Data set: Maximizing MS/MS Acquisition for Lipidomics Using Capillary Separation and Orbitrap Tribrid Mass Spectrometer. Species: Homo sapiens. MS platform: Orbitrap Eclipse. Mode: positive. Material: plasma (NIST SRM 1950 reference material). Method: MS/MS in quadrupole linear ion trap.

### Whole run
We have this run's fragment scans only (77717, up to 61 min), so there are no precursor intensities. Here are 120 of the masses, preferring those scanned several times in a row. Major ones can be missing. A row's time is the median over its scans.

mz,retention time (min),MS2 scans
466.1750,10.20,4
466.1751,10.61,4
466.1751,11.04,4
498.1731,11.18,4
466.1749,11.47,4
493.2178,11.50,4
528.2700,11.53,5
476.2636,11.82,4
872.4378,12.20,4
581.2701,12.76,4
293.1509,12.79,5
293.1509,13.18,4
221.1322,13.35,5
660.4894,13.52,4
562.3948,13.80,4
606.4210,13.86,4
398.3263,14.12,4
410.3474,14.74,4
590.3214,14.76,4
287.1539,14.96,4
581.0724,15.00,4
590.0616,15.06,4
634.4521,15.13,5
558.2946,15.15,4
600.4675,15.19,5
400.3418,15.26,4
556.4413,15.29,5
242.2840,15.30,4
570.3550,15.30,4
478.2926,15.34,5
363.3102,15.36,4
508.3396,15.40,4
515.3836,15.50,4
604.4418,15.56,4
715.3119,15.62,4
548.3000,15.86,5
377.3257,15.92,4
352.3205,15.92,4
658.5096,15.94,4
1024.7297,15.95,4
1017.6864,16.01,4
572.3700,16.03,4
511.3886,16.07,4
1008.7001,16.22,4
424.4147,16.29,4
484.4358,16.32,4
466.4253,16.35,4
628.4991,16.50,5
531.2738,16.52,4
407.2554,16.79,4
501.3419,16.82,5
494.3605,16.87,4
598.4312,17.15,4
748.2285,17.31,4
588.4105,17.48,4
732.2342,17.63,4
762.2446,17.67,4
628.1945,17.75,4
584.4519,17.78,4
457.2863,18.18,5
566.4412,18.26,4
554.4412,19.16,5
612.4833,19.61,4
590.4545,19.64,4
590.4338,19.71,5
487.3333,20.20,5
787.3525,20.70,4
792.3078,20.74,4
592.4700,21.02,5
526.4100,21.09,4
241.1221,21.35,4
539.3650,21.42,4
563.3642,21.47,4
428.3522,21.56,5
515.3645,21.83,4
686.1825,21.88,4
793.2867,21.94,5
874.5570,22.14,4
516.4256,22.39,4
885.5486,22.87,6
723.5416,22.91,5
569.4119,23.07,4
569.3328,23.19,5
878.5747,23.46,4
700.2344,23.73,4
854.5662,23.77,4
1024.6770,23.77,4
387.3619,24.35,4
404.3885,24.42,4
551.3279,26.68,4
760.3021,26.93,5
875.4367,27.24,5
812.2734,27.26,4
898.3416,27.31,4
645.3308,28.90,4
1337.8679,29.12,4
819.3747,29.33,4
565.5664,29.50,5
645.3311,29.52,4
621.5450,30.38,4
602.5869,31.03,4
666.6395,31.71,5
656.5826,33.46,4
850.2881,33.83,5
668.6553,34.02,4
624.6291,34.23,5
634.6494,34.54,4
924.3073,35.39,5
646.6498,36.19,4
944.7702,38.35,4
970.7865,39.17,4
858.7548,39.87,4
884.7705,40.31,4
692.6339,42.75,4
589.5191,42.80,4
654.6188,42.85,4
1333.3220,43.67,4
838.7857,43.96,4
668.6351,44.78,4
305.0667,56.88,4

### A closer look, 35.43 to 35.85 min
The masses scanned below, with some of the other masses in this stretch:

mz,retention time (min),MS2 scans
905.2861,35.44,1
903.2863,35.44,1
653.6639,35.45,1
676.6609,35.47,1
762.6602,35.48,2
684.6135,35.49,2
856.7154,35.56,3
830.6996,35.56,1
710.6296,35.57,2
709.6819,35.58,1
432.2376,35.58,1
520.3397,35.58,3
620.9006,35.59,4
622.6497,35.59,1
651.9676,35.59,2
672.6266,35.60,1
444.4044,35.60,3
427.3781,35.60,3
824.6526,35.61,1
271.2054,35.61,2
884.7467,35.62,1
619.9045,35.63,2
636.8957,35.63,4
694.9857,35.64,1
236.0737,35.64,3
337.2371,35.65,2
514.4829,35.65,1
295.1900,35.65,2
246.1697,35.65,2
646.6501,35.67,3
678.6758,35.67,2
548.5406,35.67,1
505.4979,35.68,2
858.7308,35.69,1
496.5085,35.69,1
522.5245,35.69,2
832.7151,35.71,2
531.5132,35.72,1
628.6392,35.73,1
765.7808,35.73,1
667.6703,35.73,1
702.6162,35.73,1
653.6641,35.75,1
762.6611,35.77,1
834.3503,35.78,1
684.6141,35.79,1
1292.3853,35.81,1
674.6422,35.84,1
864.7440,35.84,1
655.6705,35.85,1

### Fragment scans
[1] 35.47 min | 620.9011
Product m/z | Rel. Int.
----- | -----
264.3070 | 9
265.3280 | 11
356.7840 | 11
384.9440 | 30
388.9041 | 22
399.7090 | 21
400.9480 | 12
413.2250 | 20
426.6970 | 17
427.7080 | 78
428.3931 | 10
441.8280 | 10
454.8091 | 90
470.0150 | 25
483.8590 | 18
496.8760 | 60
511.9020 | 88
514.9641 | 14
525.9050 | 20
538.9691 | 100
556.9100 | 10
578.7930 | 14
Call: Reads as inorganic or metal-containing ion.

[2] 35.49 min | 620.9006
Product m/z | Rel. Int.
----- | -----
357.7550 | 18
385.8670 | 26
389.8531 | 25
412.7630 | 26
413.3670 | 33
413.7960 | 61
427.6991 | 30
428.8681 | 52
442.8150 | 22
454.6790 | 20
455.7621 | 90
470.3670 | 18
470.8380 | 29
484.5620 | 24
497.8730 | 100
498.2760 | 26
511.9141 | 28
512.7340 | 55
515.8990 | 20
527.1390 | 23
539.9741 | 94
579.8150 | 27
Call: Reads as inorganic or metal-containing ion.

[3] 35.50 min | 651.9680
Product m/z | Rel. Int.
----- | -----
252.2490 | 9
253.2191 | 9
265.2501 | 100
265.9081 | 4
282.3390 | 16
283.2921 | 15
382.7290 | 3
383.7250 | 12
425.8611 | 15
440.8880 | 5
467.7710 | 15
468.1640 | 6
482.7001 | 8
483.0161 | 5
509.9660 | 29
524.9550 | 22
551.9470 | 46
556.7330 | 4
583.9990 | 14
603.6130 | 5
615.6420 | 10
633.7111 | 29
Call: Reads as inorganic or metal-containing ion.

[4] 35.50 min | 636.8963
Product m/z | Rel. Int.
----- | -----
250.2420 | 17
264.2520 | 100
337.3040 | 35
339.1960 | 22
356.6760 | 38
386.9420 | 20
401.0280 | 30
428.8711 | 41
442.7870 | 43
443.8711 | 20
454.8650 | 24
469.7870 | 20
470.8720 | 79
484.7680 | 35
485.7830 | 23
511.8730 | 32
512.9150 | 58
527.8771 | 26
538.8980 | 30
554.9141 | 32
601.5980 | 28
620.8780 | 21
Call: Reads as inorganic or metal-containing ion.

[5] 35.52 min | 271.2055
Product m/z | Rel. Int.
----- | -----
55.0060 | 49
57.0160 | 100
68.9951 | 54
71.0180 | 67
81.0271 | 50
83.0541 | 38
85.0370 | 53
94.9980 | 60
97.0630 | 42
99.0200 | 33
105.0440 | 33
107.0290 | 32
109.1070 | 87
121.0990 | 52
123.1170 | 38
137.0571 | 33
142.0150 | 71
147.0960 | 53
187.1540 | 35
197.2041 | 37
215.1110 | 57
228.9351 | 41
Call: Precursor loses C2H2O3 to 197.2041.

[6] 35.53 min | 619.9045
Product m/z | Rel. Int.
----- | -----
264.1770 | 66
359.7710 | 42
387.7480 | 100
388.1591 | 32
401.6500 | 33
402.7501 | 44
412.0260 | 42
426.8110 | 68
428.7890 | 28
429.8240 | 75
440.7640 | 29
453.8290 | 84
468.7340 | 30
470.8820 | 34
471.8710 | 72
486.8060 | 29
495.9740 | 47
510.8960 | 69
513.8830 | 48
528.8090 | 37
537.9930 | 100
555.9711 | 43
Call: Reads as inorganic or metal-containing ion.

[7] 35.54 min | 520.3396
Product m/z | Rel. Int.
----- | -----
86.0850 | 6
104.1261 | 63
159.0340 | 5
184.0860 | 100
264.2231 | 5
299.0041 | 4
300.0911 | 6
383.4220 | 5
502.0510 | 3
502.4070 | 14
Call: Composition C26H51NO7P+; not identified further. A better scan would help confirm this.

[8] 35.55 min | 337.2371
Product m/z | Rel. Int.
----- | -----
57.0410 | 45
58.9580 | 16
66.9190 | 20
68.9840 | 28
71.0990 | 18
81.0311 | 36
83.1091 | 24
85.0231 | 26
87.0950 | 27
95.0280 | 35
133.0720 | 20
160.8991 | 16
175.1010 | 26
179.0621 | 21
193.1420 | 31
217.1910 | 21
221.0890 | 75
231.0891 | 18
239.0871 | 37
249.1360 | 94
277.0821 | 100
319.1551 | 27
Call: Ion formula probably C20H33O4+. Some main peaks are unassigned, so the spectrum may be mixed.

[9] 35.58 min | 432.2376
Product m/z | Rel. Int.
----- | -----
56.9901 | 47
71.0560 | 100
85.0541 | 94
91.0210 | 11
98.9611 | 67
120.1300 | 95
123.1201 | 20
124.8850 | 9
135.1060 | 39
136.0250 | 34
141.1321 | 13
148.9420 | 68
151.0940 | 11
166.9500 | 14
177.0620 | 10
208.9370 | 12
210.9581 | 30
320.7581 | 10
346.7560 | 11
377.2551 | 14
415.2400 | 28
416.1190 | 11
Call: Ion formula probably C24H34NO6+. A better scan would help confirm this. Some main peaks are unassigned, so the spectrum may be mixed.

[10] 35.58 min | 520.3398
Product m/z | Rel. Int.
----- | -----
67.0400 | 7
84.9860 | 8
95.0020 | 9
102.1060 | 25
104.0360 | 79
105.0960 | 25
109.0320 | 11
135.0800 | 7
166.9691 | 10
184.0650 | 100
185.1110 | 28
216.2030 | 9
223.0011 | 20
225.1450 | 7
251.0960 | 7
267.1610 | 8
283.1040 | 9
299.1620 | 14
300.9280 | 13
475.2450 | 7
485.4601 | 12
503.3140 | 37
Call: Composition C26H51NO7P+; not identified further. A better scan would help confirm this. Some main peaks are unassigned, so the spectrum may be mixed.

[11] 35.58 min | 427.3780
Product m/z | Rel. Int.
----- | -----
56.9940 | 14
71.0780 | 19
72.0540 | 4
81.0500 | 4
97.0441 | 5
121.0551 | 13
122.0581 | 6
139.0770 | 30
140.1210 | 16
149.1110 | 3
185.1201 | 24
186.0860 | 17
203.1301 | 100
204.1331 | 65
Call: Ion C26H51O4+, likely [M+H]+ of C26H50O4; structure open. Some main peaks are unassigned, so the spectrum may be mixed.

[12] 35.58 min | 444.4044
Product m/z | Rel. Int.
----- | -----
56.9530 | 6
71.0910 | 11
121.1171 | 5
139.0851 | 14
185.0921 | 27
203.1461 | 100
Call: Ion formula probably C26H54NO4+. A better scan would help confirm this. Some main peaks are unassigned, so the spectrum may be mixed.

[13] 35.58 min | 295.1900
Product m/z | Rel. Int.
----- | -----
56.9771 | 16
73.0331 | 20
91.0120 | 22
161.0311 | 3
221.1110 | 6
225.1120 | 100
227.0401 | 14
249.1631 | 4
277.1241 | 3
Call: Ion formula probably C17H27O4+.

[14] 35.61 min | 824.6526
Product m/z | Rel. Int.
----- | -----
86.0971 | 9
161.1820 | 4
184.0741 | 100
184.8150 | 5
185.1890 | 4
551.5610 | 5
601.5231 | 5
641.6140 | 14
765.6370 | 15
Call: Level 3: PC O-40:4 | C48H90NO7P | [M+H]+.

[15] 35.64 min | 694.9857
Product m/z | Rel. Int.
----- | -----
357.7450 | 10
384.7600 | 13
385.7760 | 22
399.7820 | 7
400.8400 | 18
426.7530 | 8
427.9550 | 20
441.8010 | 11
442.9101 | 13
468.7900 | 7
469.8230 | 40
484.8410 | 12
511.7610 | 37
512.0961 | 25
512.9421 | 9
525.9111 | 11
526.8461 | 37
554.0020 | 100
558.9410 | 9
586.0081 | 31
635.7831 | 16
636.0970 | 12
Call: Reads as inorganic or metal-containing ion.

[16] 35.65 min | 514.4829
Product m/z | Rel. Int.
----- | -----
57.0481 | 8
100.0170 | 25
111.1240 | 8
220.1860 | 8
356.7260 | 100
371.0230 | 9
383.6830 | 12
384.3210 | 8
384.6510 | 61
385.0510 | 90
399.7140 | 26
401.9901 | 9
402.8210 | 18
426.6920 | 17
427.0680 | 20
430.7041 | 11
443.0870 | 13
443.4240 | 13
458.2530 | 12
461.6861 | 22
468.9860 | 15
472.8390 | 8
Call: Ion formula probably C31H64NO4+. Some main peaks are unassigned, so the spectrum may be mixed.

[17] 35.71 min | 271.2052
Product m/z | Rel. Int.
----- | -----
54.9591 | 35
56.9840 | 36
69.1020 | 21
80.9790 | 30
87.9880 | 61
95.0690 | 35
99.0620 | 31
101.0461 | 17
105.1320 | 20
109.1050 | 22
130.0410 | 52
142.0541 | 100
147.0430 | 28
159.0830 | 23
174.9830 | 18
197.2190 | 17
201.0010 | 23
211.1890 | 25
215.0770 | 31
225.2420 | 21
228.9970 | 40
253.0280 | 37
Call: No confident match or formula.

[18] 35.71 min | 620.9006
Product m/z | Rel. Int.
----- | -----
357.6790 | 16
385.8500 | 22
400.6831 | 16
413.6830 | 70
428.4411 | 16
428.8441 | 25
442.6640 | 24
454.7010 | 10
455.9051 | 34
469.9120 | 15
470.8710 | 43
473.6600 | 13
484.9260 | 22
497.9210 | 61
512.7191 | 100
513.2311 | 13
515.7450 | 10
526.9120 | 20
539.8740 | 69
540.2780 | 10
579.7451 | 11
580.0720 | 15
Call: Reads as inorganic or metal-containing ion.

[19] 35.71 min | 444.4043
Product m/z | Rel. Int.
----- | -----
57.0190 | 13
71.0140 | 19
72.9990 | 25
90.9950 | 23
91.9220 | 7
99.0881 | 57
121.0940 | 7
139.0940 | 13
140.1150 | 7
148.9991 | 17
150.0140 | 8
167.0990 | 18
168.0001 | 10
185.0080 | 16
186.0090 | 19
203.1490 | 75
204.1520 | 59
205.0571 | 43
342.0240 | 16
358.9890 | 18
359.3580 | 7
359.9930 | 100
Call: Ion formula probably C26H54NO4+. A better scan would help confirm this. Some main peaks are unassigned, so the spectrum may be mixed.

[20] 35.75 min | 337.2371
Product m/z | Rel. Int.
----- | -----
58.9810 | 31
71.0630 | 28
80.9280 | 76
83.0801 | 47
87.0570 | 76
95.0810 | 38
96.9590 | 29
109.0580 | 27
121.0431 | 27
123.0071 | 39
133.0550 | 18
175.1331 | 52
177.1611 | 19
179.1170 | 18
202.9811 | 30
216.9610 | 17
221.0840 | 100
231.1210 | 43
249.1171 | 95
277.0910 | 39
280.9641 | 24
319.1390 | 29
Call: Ion formula probably C20H33O4+.

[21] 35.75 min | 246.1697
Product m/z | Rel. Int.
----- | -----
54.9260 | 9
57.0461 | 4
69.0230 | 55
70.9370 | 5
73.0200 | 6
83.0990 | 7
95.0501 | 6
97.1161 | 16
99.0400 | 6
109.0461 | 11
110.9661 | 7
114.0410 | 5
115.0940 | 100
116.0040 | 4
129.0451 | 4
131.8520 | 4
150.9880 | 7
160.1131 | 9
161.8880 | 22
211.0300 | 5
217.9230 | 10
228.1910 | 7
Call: Ion formula probably C12H24NO4+. Some main peaks are unassigned, so the spectrum may be mixed.

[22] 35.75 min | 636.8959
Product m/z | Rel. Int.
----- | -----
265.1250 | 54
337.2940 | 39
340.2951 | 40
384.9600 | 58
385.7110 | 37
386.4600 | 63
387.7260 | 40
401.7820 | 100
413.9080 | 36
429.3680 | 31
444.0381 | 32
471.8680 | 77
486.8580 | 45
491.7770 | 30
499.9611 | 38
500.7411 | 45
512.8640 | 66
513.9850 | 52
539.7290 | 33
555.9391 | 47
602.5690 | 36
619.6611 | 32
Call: Reads as inorganic or metal-containing ion.

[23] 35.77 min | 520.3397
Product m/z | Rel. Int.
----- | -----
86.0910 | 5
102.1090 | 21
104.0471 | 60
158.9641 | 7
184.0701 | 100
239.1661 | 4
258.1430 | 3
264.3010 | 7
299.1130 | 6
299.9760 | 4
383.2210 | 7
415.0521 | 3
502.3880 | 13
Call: Ion formula probably C26H51NO7P+.

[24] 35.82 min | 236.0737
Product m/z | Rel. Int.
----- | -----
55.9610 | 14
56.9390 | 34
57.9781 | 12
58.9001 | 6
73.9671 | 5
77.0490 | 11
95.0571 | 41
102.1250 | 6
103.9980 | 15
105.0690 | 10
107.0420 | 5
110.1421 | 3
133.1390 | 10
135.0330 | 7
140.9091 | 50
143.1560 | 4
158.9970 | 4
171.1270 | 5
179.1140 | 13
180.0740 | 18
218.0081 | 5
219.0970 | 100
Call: Ion formula probably C12H14NO2S+. A better scan would help confirm this. Some main peaks are unassigned, so the spectrum may be mixed.

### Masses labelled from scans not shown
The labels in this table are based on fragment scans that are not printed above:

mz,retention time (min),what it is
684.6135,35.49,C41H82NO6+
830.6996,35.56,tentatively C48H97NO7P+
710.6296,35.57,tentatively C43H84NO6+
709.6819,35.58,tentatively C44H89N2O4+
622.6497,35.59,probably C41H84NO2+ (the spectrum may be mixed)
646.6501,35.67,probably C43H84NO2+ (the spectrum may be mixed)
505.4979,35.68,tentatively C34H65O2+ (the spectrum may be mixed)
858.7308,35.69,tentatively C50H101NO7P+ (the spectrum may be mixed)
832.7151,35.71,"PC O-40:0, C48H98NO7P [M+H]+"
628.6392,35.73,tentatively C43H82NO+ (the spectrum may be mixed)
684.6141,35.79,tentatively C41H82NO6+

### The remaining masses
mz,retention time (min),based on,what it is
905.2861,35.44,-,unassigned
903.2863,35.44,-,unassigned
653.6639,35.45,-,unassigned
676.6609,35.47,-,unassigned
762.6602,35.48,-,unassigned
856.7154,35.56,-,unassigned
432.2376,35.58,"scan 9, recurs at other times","tentatively C24H34NO6+ (the spectrum may be mixed) (perhaps background, or a peak's tail)"
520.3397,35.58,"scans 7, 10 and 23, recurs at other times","probably C26H51NO7P+ (perhaps background, or a peak's tail)"
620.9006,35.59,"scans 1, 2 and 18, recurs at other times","probably an inorganic or metal-containing ion (perhaps background, or a peak's tail)"
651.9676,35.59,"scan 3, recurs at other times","probably an inorganic or metal-containing ion (perhaps background, or a peak's tail)"
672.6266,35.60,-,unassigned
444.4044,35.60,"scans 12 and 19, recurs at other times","tentatively C26H54NO4+ (the spectrum may be mixed) (perhaps background, or a peak's tail)"
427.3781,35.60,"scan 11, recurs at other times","probably C26H50O4 [M+H]+ (the spectrum may be mixed) (perhaps background, or a peak's tail)"
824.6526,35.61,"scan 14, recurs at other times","PC O-40:4, C48H90NO7P [M+H]+ (perhaps background, or a peak's tail)"
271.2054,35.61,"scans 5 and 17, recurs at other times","unassigned (perhaps background, or a peak's tail)"
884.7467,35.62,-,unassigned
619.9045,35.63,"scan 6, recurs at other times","probably an inorganic or metal-containing ion (perhaps background, or a peak's tail)"
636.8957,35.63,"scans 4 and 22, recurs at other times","probably an inorganic or metal-containing ion (perhaps background, or a peak's tail)"
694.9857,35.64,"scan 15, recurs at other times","probably an inorganic or metal-containing ion (perhaps background, or a peak's tail)"
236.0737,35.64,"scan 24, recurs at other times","tentatively C12H14NO2S+ (the spectrum may be mixed) (perhaps background, or a peak's tail)"
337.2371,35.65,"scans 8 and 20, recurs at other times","tentatively C20H33O4+ (the spectrum may be mixed) (perhaps background, or a peak's tail)"
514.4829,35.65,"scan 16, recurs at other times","tentatively C31H64NO4+ (the spectrum may be mixed) (perhaps background, or a peak's tail)"
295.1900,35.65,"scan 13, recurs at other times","tentatively C17H27O4+ (perhaps background, or a peak's tail)"
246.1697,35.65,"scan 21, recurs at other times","tentatively C12H24NO4+ (the spectrum may be mixed) (perhaps background, or a peak's tail)"
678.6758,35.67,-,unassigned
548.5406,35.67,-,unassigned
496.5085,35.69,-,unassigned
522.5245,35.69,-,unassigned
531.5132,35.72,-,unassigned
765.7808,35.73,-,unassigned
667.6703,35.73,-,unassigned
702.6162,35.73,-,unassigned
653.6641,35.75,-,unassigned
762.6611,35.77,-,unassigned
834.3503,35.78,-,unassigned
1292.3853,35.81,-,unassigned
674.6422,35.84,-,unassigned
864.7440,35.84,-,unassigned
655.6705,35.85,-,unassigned